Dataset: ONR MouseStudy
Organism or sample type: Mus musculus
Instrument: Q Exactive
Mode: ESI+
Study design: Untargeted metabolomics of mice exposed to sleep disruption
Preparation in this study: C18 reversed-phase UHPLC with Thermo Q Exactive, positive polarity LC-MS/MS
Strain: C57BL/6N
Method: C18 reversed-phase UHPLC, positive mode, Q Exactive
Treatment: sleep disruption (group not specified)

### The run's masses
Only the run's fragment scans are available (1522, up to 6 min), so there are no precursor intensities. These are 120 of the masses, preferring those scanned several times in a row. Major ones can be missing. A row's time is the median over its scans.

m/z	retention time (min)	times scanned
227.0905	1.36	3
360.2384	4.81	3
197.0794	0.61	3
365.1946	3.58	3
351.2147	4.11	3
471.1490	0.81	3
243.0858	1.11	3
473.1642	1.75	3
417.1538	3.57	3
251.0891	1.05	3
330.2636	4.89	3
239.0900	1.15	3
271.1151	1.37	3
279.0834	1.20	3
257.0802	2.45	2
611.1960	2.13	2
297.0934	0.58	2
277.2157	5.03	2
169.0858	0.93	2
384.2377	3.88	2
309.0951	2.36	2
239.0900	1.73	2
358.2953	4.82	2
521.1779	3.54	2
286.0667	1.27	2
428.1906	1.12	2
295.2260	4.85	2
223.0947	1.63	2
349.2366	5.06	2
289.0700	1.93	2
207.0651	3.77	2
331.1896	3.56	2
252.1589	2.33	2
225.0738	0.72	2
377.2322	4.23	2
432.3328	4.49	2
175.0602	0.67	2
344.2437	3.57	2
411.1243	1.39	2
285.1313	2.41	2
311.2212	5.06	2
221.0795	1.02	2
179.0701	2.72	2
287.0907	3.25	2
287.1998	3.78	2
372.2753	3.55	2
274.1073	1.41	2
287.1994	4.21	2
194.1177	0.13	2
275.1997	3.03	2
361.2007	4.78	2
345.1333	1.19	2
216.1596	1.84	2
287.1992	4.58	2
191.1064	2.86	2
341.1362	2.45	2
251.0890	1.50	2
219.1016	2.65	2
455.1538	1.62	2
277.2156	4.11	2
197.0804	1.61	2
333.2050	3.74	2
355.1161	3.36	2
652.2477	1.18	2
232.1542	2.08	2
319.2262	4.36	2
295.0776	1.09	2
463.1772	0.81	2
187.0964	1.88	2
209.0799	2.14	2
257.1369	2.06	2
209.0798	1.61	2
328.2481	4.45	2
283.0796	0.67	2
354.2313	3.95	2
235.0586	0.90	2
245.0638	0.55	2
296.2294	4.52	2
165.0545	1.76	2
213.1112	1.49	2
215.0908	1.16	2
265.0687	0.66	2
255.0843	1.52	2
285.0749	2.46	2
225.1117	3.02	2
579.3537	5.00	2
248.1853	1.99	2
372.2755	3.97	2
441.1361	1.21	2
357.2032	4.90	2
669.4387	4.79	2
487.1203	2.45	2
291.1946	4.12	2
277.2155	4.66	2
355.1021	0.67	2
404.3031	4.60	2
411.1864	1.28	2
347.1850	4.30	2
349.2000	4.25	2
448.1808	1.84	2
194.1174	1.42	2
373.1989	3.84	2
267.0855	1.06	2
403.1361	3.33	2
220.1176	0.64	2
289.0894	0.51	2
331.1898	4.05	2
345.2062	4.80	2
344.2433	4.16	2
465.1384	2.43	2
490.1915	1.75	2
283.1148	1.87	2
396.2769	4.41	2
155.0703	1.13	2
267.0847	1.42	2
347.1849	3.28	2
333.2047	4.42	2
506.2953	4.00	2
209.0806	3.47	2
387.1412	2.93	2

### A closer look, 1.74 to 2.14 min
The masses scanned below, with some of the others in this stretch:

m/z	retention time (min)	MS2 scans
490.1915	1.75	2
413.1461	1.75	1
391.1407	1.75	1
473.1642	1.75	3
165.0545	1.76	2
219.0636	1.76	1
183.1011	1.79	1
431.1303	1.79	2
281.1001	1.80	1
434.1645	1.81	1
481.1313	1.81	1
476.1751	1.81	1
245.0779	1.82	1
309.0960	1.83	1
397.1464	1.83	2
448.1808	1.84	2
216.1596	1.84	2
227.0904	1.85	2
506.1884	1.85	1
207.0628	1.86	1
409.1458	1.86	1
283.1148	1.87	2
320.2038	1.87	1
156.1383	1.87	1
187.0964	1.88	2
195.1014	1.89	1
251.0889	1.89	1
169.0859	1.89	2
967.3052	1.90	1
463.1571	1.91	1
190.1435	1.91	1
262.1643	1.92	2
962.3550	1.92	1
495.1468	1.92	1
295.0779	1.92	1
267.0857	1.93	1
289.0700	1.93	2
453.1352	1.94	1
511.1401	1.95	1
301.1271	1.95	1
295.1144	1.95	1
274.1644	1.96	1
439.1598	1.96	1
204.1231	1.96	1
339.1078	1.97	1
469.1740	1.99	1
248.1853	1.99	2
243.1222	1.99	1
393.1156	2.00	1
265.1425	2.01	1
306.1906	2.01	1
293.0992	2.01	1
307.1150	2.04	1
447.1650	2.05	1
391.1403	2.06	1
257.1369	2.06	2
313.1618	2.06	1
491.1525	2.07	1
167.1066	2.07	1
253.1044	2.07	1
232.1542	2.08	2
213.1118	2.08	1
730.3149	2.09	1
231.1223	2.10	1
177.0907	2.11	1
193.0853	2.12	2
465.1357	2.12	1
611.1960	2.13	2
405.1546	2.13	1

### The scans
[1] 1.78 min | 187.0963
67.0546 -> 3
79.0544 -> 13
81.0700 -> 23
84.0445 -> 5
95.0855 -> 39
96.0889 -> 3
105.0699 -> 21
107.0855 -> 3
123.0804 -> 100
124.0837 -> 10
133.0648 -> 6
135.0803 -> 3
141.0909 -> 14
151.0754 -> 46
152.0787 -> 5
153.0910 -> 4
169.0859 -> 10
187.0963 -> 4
Ion C9H15O4+, likely [M+H]+ of C9H14O4; structure open.
Assigned peaks:
  187.0963: precursor
  169.0859: C9H13O3+ (loss of H2O)
  151.0754: C9H11O2+ (loss of 2 H2O)
  141.0909: C8H13O2+ (loss of CH2O2)
  133.0648: C9H9O+ (loss of 3 H2O)
  123.0804: C8H11O+ (loss of CH2O2 + H2O)
  105.0699: C8H9+
  95.0855: C7H11+ (loss of C2H4O4)
  81.0700: C6H9+ (loss of C3H6O4)
  79.0544: C6H7+ (loss of C3H8O4)

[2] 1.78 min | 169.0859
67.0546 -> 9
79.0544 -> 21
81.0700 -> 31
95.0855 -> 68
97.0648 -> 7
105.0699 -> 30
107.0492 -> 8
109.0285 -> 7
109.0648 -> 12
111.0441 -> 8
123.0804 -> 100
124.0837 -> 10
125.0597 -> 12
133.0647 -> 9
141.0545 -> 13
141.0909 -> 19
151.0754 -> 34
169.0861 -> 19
Comes out with scan 1, and the two masses fit one molecule, C9H14O4, as [M+H]+ there and [M+H-H2O]+ here. The ion is then C9H13O3+.
Assigned peaks:
  169.0861: precursor
  151.0754: C9H11O2+ (loss of H2O)
  141.0909: C8H13O2+ (loss of CO)
  133.0647: C9H9O+ (loss of 2 H2O)
  125.0597: C7H9O2+ (loss of C2H4O)
  123.0804: C8H11O+ (loss of CH2O2)
  111.0441: C6H7O2+ (loss of C3H6O)
  109.0648: C7H9O+ (loss of C2H4O2)
  109.0285: C6H5O2+ (loss of C3H8O)
  107.0492: C7H7O+ (loss of C2H6O2)
  105.0699: C8H9+ (loss of CH2O2 + H2O)
  97.0648: C6H9O+ (loss of C3H4O2)
  95.0855: C7H11+ (loss of C2H2O3)
  81.0700: C6H9+ (loss of C3H4O3)
  79.0544: C6H7+ (loss of C3H6O3)
  67.0546: C5H7+ (loss of C4H6O3)

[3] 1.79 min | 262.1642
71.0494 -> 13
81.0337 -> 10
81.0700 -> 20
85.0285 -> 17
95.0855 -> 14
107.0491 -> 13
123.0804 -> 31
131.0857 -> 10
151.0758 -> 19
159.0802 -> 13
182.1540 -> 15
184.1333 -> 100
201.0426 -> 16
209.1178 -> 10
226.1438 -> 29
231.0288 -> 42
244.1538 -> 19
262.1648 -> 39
Tentative composition C12H24NO5+.
Assigned peaks:
  262.1648: precursor
  244.1538: C12H22NO4+ (loss of H2O)
  226.1438: C12H20NO3+ (loss of 2 H2O)
  209.1178: C12H17O3+ (loss of 2 H2O + NH3)
  184.1333: C10H18NO2+ (loss of C2H6O3)
  182.1540: C11H20NO+ (loss of CH4O4)
  159.0802: C11H11O+
  151.0758: C9H11O2+
  131.0857: C10H11+
  123.0804: C8H11O+
  107.0491: C7H7O+
  95.0855: C7H11+ (loss of C5H13NO5)
  85.0285: C4H5O2+ (loss of C8H19NO3)
  81.0700: C6H9+ (loss of C6H15NO5)
  81.0337: C5H5O+
  71.0494: C4H7O+ (loss of C8H17NO4)

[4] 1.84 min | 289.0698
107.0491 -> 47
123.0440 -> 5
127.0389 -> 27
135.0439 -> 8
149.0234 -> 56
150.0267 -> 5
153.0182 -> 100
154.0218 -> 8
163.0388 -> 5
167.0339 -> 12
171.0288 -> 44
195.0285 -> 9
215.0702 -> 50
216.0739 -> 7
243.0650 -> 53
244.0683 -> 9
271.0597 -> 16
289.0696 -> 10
Dihydrokaempferol, C15H12O6, [M+H]+, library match (level 2). SMILES O=C1c2c(O)cc(O)cc2OC(c2ccc(O)cc2)C1O. Class: Phenylpropanoids and polyketides > Flavonoids.
Assigned peaks:
  289.0696: precursor
  271.0597: C15H11O5+ (loss of H2O)
  243.0650: C14H11O4+ (loss of CH2O2)
  215.0702: C13H11O3+ (loss of C2H2O3)
  195.0285: C9H7O5+ (loss of C6H6O)
  167.0339: C8H7O4+ (loss of C7H6O2)
  163.0388: C9H7O3+ (loss of C6H6O3)
  153.0182: C7H5O4+ (loss of C8H8O2)
  149.0234: C8H5O3+ (loss of C7H8O3)
  135.0439: C8H7O2+ (loss of C7H6O4)
  127.0389: C6H7O3+ (loss of C9H6O3)
  123.0440: C7H7O2+ (loss of C8H6O4)
  107.0491: C7H7O+ (loss of C8H6O5)

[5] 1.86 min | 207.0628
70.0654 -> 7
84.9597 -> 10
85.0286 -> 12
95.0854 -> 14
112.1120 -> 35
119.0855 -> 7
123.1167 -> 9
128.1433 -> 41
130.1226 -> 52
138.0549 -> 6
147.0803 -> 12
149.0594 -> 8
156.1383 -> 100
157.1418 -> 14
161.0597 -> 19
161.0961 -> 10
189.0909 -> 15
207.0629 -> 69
The ion is C9H12NaO4+. This scan alone may not settle the call. Much of the strong signal is not assigned to this ion.

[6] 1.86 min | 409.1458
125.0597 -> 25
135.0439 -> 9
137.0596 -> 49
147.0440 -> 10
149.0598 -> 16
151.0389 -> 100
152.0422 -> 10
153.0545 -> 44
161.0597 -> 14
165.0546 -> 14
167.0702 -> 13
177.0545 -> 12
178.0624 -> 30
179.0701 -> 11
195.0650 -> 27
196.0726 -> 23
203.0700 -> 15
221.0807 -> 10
Ion C20H25O9+, likely [M+H]+ of C20H24O9; structure open.
Assigned peaks:
  221.0807: C12H13O4+ (loss of C8H12O5)
  203.0700: C12H11O3+
  196.0726: C10H12O4+•
  195.0650: C10H11O4+
  179.0701: C10H11O3+
  178.0624: C10H10O3+•
  177.0545: C10H9O3+
  167.0702: C9H11O3+
  165.0546: C9H9O3+
  161.0597: C10H9O2+
  153.0545: C8H9O3+
  151.0389: C8H7O3+
  149.0598: C9H9O2+
  147.0440: C9H7O2+
  137.0596: C8H9O2+
  135.0439: C8H7O2+
  125.0597: C7H9O2+
Ranked candidates for C20H24O9 [M+H]+:
  COc1cc(C(=O)C(CO)Oc2ccc(C(O)C(O)CO)cc2OC)ccc1O (in silico) 14%
  none of these 86%

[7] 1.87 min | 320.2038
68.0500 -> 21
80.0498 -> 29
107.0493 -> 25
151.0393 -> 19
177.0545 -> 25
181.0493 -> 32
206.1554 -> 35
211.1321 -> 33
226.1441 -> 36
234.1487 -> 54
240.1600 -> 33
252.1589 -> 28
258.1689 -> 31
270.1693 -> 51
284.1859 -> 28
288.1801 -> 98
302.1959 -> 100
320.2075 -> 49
Low-mass fragments fit 107.0493 C7H7O+, 80.0498 C5H6N+, 68.0500 C4H6N+. No formula scored well. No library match.

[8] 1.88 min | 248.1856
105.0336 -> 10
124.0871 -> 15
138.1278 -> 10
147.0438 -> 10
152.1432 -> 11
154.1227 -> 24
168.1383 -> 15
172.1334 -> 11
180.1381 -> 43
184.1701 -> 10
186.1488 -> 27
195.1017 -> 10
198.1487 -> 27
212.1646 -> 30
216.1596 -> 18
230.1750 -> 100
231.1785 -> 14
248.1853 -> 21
Tentative composition C12H26NO4+.
Assigned peaks:
  248.1853: precursor
  230.1750: C12H24NO3+ (loss of H2O)
  216.1596: C11H22NO3+ (loss of CH4O)
  212.1646: C12H22NO2+ (loss of 2 H2O)
  198.1487: C11H20NO2+
  186.1488: C10H20NO2+ (loss of C2H6O2)
  184.1701: C11H22NO+ (loss of CH2O2 + H2O)
  180.1381: C11H18NO+
  172.1334: C9H18NO2+ (loss of C3H8O2)
  168.1383: C10H18NO+
  154.1227: C9H16NO+
  152.1432: C10H18N+
  138.1278: C9H16N+
  105.0336: C7H5O+
Ranked candidates for C12H25NO4 [M+H]+:
  1-hexyl-2-(hydroxymethyl)piperidine-3,4,5-triol, CCCCCCN1CC(O)C(O)C(O)C1CO 5%
  2-hexyl-2-(hydroxymethyl)piperidine-3,4,5-triol, CCCCCCC1(CO)NCC(O)C(O)C1O 4%
  2-hexyl-6-(hydroxymethyl)piperidine-3,4,5-triol, CCCCCCC1NC(CO)C(O)C(O)C1O 4%
  none of these 87%

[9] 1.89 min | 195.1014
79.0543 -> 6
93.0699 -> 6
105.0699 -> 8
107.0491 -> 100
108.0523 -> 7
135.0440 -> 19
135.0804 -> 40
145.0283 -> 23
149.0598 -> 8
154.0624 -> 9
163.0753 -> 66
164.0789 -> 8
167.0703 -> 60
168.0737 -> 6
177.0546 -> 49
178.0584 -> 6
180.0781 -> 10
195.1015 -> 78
The ion is C11H15O3+.
Assigned peaks:
  195.1015: precursor
  167.0703: C9H11O3+ (loss of C2H4)
  163.0753: C10H11O2+ (loss of CH4O)
  149.0598: C9H9O2+ (loss of C2H6O)
  135.0804: C9H11O+ (loss of C2H4O2)
  135.0440: C8H7O2+ (loss of C3H8O)
  107.0491: C7H7O+ (loss of C4H8O2)
  105.0699: C8H9+ (loss of C3H6O3)
  93.0699: C7H9+ (loss of C4H6O3)
  79.0543: C6H7+ (loss of C5H8O3)

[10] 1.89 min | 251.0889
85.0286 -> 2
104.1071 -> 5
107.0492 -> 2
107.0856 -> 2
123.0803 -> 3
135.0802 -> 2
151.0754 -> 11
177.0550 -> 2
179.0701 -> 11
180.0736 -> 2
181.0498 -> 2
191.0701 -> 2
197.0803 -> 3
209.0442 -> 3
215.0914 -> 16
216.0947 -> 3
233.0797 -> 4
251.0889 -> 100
Ion C11H16NaO5+, likely [M+Na]+ of C11H16O5; structure open.
Assigned peaks:
  251.0889: precursor
  233.0797: C11H14NaO4+ (loss of H2O)
  215.0914: C10H15O5+ (loss of CHNa)
  197.0803: C10H13O4+ (loss of CH3NaO)
  191.0701: C11H11O3+
  181.0498: C9H9O4+
  179.0701: C10H11O3+
  177.0550: C10H9O3+
  151.0754: C9H11O2+ (loss of C2H5NaO3)
  135.0802: C9H11O+ (loss of C2H5NaO4)
  123.0803: C8H11O+ (loss of C3H5NaO4)
  107.0856: C8H11+ (loss of C3H5NaO5)
  107.0492: C7H7O+ (loss of C4H9NaO4)
  85.0286: C4H5O2+ (loss of C7H11NaO3)

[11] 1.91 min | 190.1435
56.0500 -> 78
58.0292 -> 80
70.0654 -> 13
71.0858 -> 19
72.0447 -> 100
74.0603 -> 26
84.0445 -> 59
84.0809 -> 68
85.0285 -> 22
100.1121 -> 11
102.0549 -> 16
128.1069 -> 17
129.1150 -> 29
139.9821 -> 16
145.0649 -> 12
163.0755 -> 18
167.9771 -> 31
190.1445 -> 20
Ion C9H20NO3+, likely [M+H]+ of C9H19NO3; structure open.
Assigned peaks:
  190.1445: precursor
  128.1069: C7H14NO+ (loss of C2H6O2)
  102.0549: C4H8NO2+ (loss of C5H12O)
  100.1121: C6H14N+ (loss of C3H6O3)
  85.0285: C4H5O2+
  84.0809: C5H10N+ (loss of C4H10O3)
  84.0445: C4H6NO+
  74.0603: C3H8NO+ (loss of C6H12O2)
  72.0447: C3H6NO+ (loss of C6H14O2)
  71.0858: C5H11+ (loss of C4H9NO3)
  70.0654: C4H8N+ (loss of C5H12O3)
  58.0292: C2H4NO+ (loss of C7H16O2)
  56.0500: C3H6N+ (loss of C6H14O3)

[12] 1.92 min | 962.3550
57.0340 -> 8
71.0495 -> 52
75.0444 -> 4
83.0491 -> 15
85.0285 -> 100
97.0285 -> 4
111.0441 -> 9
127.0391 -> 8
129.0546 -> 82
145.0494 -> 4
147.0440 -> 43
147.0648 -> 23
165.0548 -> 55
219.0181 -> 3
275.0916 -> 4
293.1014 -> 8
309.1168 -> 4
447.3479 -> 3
Ion C35H64NO29+, likely [M+NH4]+ of C35H60O29; structure open.
Assigned peaks:
  309.1168: C12H21O9+
  293.1014: C15H17O6+
  275.0916: C15H15O5+
  165.0548: C9H9O3+
  147.0648: C6H11O4+
  147.0440: C9H7O2+
  145.0494: C6H9O4+
  129.0546: C6H9O3+
  127.0391: C6H7O3+
  111.0441: C6H7O2+
  85.0285: C4H5O2+
  83.0491: C5H7O+
  75.0444: C3H7O2+
  71.0495: C4H7O+
  57.0340: C3H5O+
Ranked candidates for C35H60O29 [M+NH4]+:
  CC1OC(O)C(O)C(O)C1OC1OCC(OC2OC(CO)C(OC3OC(CO)C(OC4OC(CO)C(OC5OC(CO)C(O)C(O)C5O)C(O)C4O)C(O)C3O)C(O)C2O)C(O)C1O 19%
  CC1OC(OC2C(OC3C(OCC4OC(O)C(O)C(O)C4O)OCC(O)C3O)OC(CO)C(O)C2OC2OC(CO)C(O)C(O)C2OC2OC(CO)C(O)C(O)C2O)C(O)C(O)C1O 3%
  CC1OC(OC2C(CO)OC(OC3C(OC4C(CO)OC(O)C(O)C4O)OC(CO)C(O)C3OC3OC(CO)C(O)C(OC4OCC(O)C(O)C4O)C3O)C(O)C2O)C(O)C(O)C1O 3%
  none of these 75%

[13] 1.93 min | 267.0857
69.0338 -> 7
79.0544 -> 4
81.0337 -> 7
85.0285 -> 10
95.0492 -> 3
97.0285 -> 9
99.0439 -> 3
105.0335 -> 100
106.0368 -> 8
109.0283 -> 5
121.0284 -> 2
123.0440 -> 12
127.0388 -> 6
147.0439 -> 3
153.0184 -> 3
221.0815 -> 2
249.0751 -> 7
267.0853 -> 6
The ion is C13H15O6+. Likely class: Benzene and substituted derivatives.
Assigned peaks:
  267.0853: precursor
  249.0751: C13H13O5+ (loss of H2O)
  127.0388: C6H7O3+ (loss of C7H8O3)
  123.0440: C7H7O2+ (loss of C6H8O4)
  109.0283: C6H5O2+ (loss of C7H10O4)
  105.0335: C7H5O+ (loss of C6H10O5)
  97.0285: C5H5O2+ (loss of C8H10O4)
  85.0285: C4H5O2+ (loss of C9H10O4)
  81.0337: C5H5O+ (loss of C8H10O5)
  79.0544: C6H7+ (loss of C7H8O6)
  69.0338: C4H5O+ (loss of C9H10O5)

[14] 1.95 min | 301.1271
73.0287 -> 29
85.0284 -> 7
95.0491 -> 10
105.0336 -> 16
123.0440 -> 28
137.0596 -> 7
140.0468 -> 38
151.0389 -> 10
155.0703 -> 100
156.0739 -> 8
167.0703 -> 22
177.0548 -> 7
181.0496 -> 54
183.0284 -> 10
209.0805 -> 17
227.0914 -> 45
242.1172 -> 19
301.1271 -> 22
Ion C14H21O7+, likely [M+H]+ of C14H20O7; structure open. Likely class: Organooxygen compounds.
Assigned peaks:
  301.1271: precursor
  227.0914: C11H15O5+ (loss of C3H6O2)
  209.0805: C11H13O4+ (loss of C3H8O3)
  183.0284: C8H7O5+ (loss of C6H14O2)
  181.0496: C9H9O4+ (loss of C5H12O3)
  167.0703: C9H11O3+ (loss of C5H10O4)
  155.0703: C8H11O3+ (loss of C6H10O4)
  151.0389: C8H7O3+ (loss of C6H14O4)
  140.0468: C7H8O3+•
  137.0596: C8H9O2+ (loss of C6H12O5)
  123.0440: C7H7O2+ (loss of C7H14O5)
  105.0336: C7H5O+ (loss of C7H16O6)
  95.0491: C6H7O+
  85.0284: C4H5O2+
  73.0287: C3H5O2+
Ranked candidates for C14H20O7 [M+H]+:
  COc1cc(C(=O)CCO)cc(OC)c1OC(CO)CO (in silico) 8%
  COc1cc(C(=O)CCOCC(O)CO)cc(OC)c1O (in silico) 6%
  none of these 86%

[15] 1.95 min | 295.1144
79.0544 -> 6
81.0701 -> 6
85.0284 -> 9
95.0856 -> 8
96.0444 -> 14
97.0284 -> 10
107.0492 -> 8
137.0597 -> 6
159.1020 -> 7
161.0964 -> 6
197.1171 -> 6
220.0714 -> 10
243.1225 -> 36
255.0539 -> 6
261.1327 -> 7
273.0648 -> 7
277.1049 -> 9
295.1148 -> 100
Tentative composition C13H20NaO6+.
Assigned peaks:
  295.1148: precursor
  277.1049: C13H18NaO5+ (loss of H2O)
  243.1225: C12H19O5+ (loss of CHNaO)
  220.0714: C10H13NaO4+•
  197.1171: C11H17O3+ (loss of C2H3NaO3)
  161.0964: C11H13O+
  159.1020: C8H15O3+ (loss of C5H5NaO3)
  137.0597: C8H9O2+ (loss of C5H11NaO4)
  107.0492: C7H7O+ (loss of C6H13NaO5)
  97.0284: C5H5O2+ (loss of C8H15NaO4)
  95.0856: C7H11+
  85.0284: C4H5O2+
  81.0701: C6H9+
  79.0544: C6H7+

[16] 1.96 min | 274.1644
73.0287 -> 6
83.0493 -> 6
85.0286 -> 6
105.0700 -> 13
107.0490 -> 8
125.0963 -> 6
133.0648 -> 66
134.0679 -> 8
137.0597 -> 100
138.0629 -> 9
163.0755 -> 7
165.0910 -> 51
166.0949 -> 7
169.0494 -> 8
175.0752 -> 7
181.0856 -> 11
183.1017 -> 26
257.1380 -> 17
The ion is C13H24NO5+.
Assigned peaks:
  257.1380: C13H21O5+ (loss of NH3)
  183.1017: C10H15O3+ (loss of C3H9NO2)
  181.0856: C10H13O3+
  175.0752: C11H11O2+
  165.0910: C10H13O2+
  163.0755: C10H11O2+
  137.0597: C8H9O2+
  133.0648: C9H9O+
  125.0963: C8H13O+ (loss of C5H11NO4)
  107.0490: C7H7O+
  105.0700: C8H9+
  85.0286: C4H5O2+ (loss of C9H19NO3)
  83.0493: C5H7O+ (loss of C8H17NO4)
  73.0287: C3H5O2+

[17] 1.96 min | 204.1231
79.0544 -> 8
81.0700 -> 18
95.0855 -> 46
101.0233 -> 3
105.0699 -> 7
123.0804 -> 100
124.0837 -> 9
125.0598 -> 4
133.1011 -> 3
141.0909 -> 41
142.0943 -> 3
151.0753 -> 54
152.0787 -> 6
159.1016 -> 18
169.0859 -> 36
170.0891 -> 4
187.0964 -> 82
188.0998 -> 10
The ion is C9H18NO4+.
Assigned peaks:
  187.0964: C9H15O4+ (loss of NH3)
  169.0859: C9H13O3+ (loss of H2O + NH3)
  159.1016: C8H15O3+ (loss of CH3NO)
  151.0753: C9H11O2+ (loss of 2 H2O + NH3)
  141.0909: C8H13O2+ (loss of CH5NO2)
  123.0804: C8H11O+
  105.0699: C8H9+
  95.0855: C7H11+ (loss of C2H7NO4)
  81.0700: C6H9+ (loss of C3H9NO4)
  79.0544: C6H7+

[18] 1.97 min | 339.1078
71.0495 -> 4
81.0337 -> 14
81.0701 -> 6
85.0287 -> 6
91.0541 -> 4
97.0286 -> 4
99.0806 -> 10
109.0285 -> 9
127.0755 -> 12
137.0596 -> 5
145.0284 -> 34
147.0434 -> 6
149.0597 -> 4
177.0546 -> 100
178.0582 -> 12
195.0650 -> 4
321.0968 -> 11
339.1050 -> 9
[M+H-H2O]+ of C16H20O9; a weak lead is HY-N2723, COc1cc(C=CC(=O)OCC2OC(O)C(O)C(O)C2O)ccc1O or something close to it. Likely class: Cinnamic acids and derivatives.
Assigned peaks:
  339.1050: precursor
  321.0968: C16H17O7+ (loss of H2O)
  195.0650: C10H11O4+ (loss of C6H8O4)
  177.0546: C10H9O3+ (loss of C6H10O5)
  149.0597: C9H9O2+ (loss of C7H10O6)
  147.0434: C9H7O2+ (loss of C7H12O6)
  145.0284: C9H5O2+ (loss of C7H14O6)
  137.0596: C8H9O2+
  127.0755: C7H11O2+
  109.0285: C6H5O2+
  99.0806: C6H11O+
  85.0287: C4H5O2+
  81.0701: C6H9+
  81.0337: C5H5O+
  71.0495: C4H7O+
Ranked candidates for C16H20O9 [M+H-H2O]+:
  HY-N2723, COc1cc(C=CC(=O)OCC2OC(O)C(O)C(O)C2O)ccc1O 19%
  Feruloyl Hexoside, COc1cc(C=CC(=O)OC2OC(CO)C(O)C(O)C2O)ccc1O 14%
  none of these 67%

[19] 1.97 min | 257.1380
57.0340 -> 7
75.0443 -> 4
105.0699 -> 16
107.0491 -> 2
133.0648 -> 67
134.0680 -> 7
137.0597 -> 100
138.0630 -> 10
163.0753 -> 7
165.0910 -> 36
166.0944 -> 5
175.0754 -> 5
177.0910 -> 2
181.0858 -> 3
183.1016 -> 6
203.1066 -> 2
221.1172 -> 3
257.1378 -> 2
The ion is C13H21O5+. Likely class: Phenol ethers.
Assigned peaks:
  257.1378: precursor
  183.1016: C10H15O3+ (loss of C3H6O2)
  175.0754: C11H11O2+
  165.0910: C10H13O2+ (loss of C3H8O3)
  163.0753: C10H11O2+
  137.0597: C8H9O2+ (loss of C5H12O3)
  133.0648: C9H9O+
  105.0699: C8H9+ (loss of C5H12O5)
  57.0340: C3H5O+

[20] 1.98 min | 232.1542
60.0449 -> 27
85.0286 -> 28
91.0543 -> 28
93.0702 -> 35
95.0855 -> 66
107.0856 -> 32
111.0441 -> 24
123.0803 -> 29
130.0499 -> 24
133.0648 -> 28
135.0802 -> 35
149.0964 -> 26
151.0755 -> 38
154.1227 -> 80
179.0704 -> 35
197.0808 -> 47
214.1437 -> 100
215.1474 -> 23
Tentative composition C11H22NO4+.
Assigned peaks:
  214.1437: C11H20NO3+ (loss of H2O)
  154.1227: C9H16NO+ (loss of C2H6O3)
  151.0755: C9H11O2+
  149.0964: C10H13O+
  135.0802: C9H11O+
  133.0648: C9H9O+
  123.0803: C8H11O+
  111.0441: C6H7O2+
  107.0856: C8H11+
  95.0855: C7H11+ (loss of C4H11NO4)
  93.0702: C7H9+
  91.0543: C7H7+
  85.0286: C4H5O2+ (loss of C7H17NO2)

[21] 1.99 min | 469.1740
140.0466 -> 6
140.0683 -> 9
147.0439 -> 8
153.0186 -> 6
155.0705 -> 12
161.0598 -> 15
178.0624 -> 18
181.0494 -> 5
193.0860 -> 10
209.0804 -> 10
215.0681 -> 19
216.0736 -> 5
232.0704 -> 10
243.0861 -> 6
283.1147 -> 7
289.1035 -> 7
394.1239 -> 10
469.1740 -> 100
Low-mass fragments fit 155.0705 C8H11O3+. No formula scored well. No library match.

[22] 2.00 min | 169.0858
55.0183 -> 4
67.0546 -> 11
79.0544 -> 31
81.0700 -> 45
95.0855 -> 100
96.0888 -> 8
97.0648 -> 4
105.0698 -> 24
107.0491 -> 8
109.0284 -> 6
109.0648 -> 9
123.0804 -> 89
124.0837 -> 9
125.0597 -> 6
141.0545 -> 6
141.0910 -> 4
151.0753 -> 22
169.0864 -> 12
This mass peaks at the same time as that of scan 1, and together they fit one molecule, C9H14O4, as [M+H]+ there and [M+H-H2O]+ here. So this ion is probably C9H13O3+.
Assigned peaks:
  169.0864: precursor
  151.0753: C9H11O2+ (loss of H2O)
  141.0910: C8H13O2+ (loss of CO)
  125.0597: C7H9O2+ (loss of C2H4O)
  123.0804: C8H11O+ (loss of CH2O2)
  109.0648: C7H9O+ (loss of C2H4O2)
  109.0284: C6H5O2+ (loss of C3H8O)
  107.0491: C7H7O+ (loss of C2H6O2)
  105.0698: C8H9+ (loss of CH2O2 + H2O)
  97.0648: C6H9O+ (loss of C3H4O2)
  95.0855: C7H11+ (loss of C2H2O3)
  81.0700: C6H9+ (loss of C3H4O3)
  79.0544: C6H7+ (loss of C3H6O3)
  67.0546: C5H7+ (loss of C4H6O3)
  55.0183: C3H3O+ (loss of C6H10O2)

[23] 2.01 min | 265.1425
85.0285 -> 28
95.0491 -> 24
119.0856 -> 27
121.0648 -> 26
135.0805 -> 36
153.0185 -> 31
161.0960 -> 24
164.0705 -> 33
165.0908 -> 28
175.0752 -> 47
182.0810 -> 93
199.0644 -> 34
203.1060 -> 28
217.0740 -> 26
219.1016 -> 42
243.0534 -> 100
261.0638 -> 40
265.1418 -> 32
The ion is C15H21O4+.
Assigned peaks:
  265.1418: precursor
  219.1016: C13H15O3+ (loss of C2H6O)
  203.1060: C13H15O2+ (loss of C2H6O2)
  175.0752: C11H11O2+ (loss of C4H10O2)
  165.0908: C10H13O2+ (loss of C5H8O2)
  161.0960: C11H13O+ (loss of C4H8O3)
  153.0185: C7H5O4+ (loss of C8H16)
  135.0805: C9H11O+ (loss of C6H10O3)
  121.0648: C8H9O+ (loss of C7H12O3)
  119.0856: C9H11+ (loss of C6H10O4)
  95.0491: C6H7O+ (loss of C9H14O3)
  85.0285: C4H5O2+ (loss of C11H16O2)
Ranked candidates for C15H20O4 [M+H]+:
  6-hydroxy-4-oxopseudoguai-2(3)-en-12,8-olide, CC1CC2OC(=O)C(C)C2C(O)C2(C)C(=O)C=CC12 11%
  11,13-Dehydroeriolin, C=C1C(=O)OC2CC3(C)OC3CCC3(C)OC3CC12 4%
  none of these 85%

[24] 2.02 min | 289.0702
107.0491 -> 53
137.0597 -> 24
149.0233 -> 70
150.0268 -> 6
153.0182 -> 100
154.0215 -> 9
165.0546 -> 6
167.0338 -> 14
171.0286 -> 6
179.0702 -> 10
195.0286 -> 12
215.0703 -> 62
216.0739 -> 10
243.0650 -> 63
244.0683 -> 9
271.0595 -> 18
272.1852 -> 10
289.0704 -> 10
Neutral formula C15H12O6 ([M+H]+); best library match Dihydrokaempferol, SMILES O=C1c2c(O)cc(O)cc2OC(c2ccc(O)cc2)C1O. Class: Flavonoids.
Assigned peaks:
  289.0704: precursor
  271.0595: C15H11O5+ (loss of H2O)
  243.0650: C14H11O4+ (loss of CH2O2)
  215.0703: C13H11O3+ (loss of C2H2O3)
  195.0286: C9H7O5+ (loss of C6H6O)
  167.0338: C8H7O4+ (loss of C7H6O2)
  153.0182: C7H5O4+ (loss of C8H8O2)
  149.0233: C8H5O3+ (loss of C7H8O3)
  107.0491: C7H7O+ (loss of C8H6O5)

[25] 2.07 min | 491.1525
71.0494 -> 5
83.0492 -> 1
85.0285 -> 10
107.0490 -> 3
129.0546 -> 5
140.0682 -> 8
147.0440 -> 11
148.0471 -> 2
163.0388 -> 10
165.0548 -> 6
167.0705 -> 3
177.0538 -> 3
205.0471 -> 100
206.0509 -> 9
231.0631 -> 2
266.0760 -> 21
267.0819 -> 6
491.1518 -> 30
Ion C22H28NaO11+, likely [M+Na]+ of C22H28O11; structure open.
Assigned peaks:
  491.1518: precursor
  266.0760: C11H15NaO6+•
  205.0471: C9H10NaO4+
  165.0548: C9H9O3+
  163.0388: C9H7O3+
  147.0440: C9H7O2+
  129.0546: C6H9O3+
  85.0285: C4H5O2+
  71.0494: C4H7O+
Ranked candidates for C22H28O11 [M+Na]+:
  COc1cc(C(=O)C(CO)Oc2c(OC)cc(C(O)C(O)CO)cc2OC)cc(OC)c1O (in silico) 19%
  none of these 81%

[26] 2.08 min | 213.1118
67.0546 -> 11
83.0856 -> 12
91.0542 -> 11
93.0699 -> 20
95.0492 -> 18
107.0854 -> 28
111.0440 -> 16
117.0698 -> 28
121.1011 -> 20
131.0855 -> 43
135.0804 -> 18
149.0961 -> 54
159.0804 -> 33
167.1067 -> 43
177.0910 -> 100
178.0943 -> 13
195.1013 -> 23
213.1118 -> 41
The ion is C11H17O4+.
Assigned peaks:
  213.1118: precursor
  195.1013: C11H15O3+ (loss of H2O)
  177.0910: C11H13O2+ (loss of 2 H2O)
  167.1067: C10H15O2+ (loss of CH2O2)
  159.0804: C11H11O+ (loss of 3 H2O)
  149.0961: C10H13O+ (loss of CH2O2 + H2O)
  135.0804: C9H11O+ (loss of C2H6O3)
  131.0855: C10H11+
  121.1011: C9H13+ (loss of C2H4O4)
  117.0698: C9H9+
  111.0440: C6H7O2+ (loss of C5H10O2)
  107.0854: C8H11+ (loss of C3H6O4)
  95.0492: C6H7O+ (loss of C5H10O3)
  93.0699: C7H9+ (loss of C4H8O4)
  91.0542: C7H7+ (loss of C4H10O4)
  83.0856: C6H11+ (loss of C5H6O4)
  67.0546: C5H7+ (loss of C6H10O4)

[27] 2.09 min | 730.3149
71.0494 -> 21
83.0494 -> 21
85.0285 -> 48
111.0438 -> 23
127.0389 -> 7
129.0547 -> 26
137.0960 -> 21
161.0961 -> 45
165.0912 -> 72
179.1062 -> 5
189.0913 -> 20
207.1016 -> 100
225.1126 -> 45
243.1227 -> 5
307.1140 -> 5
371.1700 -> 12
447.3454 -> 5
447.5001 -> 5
Low-mass fragments fit 85.0285 C4H5O2+, 83.0494 C5H7O+, 71.0494 C4H7O+. No formula scored well. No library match.

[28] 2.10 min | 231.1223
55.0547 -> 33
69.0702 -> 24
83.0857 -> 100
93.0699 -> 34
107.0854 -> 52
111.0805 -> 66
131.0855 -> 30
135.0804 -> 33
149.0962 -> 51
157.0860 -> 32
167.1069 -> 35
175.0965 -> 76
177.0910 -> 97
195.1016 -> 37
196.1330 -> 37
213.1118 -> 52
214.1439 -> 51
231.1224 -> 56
The ion is C11H19O5+.
Assigned peaks:
  231.1224: precursor
  213.1118: C11H17O4+ (loss of H2O)
  195.1016: C11H15O3+ (loss of 2 H2O)
  177.0910: C11H13O2+ (loss of 3 H2O)
  175.0965: C8H15O4+ (loss of C3H4O)
  167.1069: C10H15O2+ (loss of CH2O2 + H2O)
  157.0860: C8H13O3+ (loss of C3H6O2)
  149.0962: C10H13O+
  135.0804: C9H11O+
  131.0855: C10H11+
  111.0805: C7H11O+ (loss of C4H8O4)
  107.0854: C8H11+ (loss of C3H8O5)
  93.0699: C7H9+ (loss of C4H10O5)
  83.0857: C6H11+ (loss of C5H8O5)
  69.0702: C5H9+ (loss of C6H10O5)
  55.0547: C4H7+ (loss of C7H12O5)

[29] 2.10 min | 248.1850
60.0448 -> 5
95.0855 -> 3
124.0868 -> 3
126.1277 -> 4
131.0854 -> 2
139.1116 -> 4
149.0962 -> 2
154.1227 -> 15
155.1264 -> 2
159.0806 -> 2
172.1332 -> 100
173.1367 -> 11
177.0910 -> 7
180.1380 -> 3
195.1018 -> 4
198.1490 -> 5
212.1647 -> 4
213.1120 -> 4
Ion C12H26NO4+, likely [M+H]+ of C12H25NO4; structure open.
Assigned peaks:
  198.1490: C11H20NO2+
  172.1332: C9H18NO2+ (loss of C3H8O2)
  154.1227: C9H16NO+
  60.0448: C2H6NO+ (loss of C10H20O3)

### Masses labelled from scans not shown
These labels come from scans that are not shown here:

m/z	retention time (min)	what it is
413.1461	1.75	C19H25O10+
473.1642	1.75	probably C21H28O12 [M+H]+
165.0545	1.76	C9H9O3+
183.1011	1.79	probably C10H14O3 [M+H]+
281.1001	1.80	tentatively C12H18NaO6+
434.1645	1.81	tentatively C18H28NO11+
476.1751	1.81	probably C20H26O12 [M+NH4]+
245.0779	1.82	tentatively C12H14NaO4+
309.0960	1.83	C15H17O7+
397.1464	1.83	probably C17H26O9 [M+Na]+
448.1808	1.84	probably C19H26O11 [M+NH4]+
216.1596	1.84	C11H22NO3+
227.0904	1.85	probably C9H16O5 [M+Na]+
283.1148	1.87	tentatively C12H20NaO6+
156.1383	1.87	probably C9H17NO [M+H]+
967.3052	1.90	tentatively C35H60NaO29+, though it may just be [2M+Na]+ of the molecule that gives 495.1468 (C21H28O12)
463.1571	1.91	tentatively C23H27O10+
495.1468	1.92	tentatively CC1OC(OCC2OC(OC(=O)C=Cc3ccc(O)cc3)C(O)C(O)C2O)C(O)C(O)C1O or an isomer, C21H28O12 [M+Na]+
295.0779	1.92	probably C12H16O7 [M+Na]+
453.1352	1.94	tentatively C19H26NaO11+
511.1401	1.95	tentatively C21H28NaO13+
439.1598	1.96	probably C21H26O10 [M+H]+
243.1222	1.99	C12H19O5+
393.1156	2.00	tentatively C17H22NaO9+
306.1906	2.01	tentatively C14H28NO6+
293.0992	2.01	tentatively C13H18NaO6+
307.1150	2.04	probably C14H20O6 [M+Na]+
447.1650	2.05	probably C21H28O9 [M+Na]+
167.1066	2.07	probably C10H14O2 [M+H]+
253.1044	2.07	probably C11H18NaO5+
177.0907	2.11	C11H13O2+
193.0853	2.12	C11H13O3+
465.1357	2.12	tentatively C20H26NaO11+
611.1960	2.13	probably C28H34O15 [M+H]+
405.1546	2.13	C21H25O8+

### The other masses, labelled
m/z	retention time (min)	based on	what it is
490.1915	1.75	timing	probably [M+NH4]+ of the molecule that gives 473.1642 (C21H28O12)
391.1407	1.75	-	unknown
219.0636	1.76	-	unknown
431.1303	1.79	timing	probably [M+Na]+ of the molecule that gives 409.1458 (C20H24O9)
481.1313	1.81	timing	probably [M+Na]+ of the molecule that gives 476.1751 (C20H26O12)
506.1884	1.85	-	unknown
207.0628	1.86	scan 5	probably C9H12NaO4+ (the spectrum may be mixed)
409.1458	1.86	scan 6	probably C20H24O9 [M+H]+
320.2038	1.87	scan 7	unknown
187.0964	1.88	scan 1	probably C9H14O4 [M+H]+
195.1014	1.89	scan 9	C11H15O3+
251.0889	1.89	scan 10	probably C11H16O5 [M+Na]+
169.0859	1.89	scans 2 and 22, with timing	probably [M+H-H2O]+ of the molecule that gives 187.0964 (C9H14O4)
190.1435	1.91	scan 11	probably C9H19NO3 [M+H]+
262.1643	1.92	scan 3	tentatively C12H24NO5+
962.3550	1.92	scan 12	probably C35H60O29 [M+NH4]+
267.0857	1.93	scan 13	C13H15O6+
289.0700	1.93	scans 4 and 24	putatively Dihydrokaempferol, C15H12O6 [M+H]+
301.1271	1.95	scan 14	probably C14H20O7 [M+H]+
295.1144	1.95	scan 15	tentatively C13H20NaO6+
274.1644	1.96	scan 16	C13H24NO5+
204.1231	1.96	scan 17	C9H18NO4+
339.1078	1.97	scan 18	tentatively HY-N2723 or an isomer, C16H20O9 [M+H-H2O]+
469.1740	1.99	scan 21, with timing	probably [M+H]+ of the molecule that gives 491.1525 (C22H28O11)
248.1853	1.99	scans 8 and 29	probably C12H25NO4 [M+H]+
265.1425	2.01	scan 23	C15H21O4+
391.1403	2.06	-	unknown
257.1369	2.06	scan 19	C13H21O5+
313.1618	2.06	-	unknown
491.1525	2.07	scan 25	probably C22H28O11 [M+Na]+
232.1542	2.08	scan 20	tentatively C11H22NO4+
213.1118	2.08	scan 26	C11H17O4+
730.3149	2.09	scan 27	unknown
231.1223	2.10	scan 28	C11H19O5+

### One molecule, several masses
- At 1.75 min, 2 masses probably come from one molecule, C21H28O12: 473.1642 [M+H]+ and 490.1915 [M+NH4]+.
- At 1.81 min, 2 masses probably come from one molecule, C20H26O12: 476.1751 [M+NH4]+ and 481.1313 [M+Na]+.
- At 1.86 min, 2 masses probably come from one molecule, C20H24O9: 409.1458 [M+H]+ and 431.1303 [M+Na]+.
- At 1.88 min, 2 masses probably come from one molecule, C9H14O4: 187.0964 [M+H]+ and 169.0859 [M+H-H2O]+.
- At 2.07 min, 2 masses probably come from one molecule, C22H28O11: 491.1525 [M+Na]+ and 469.1740 [M+H]+.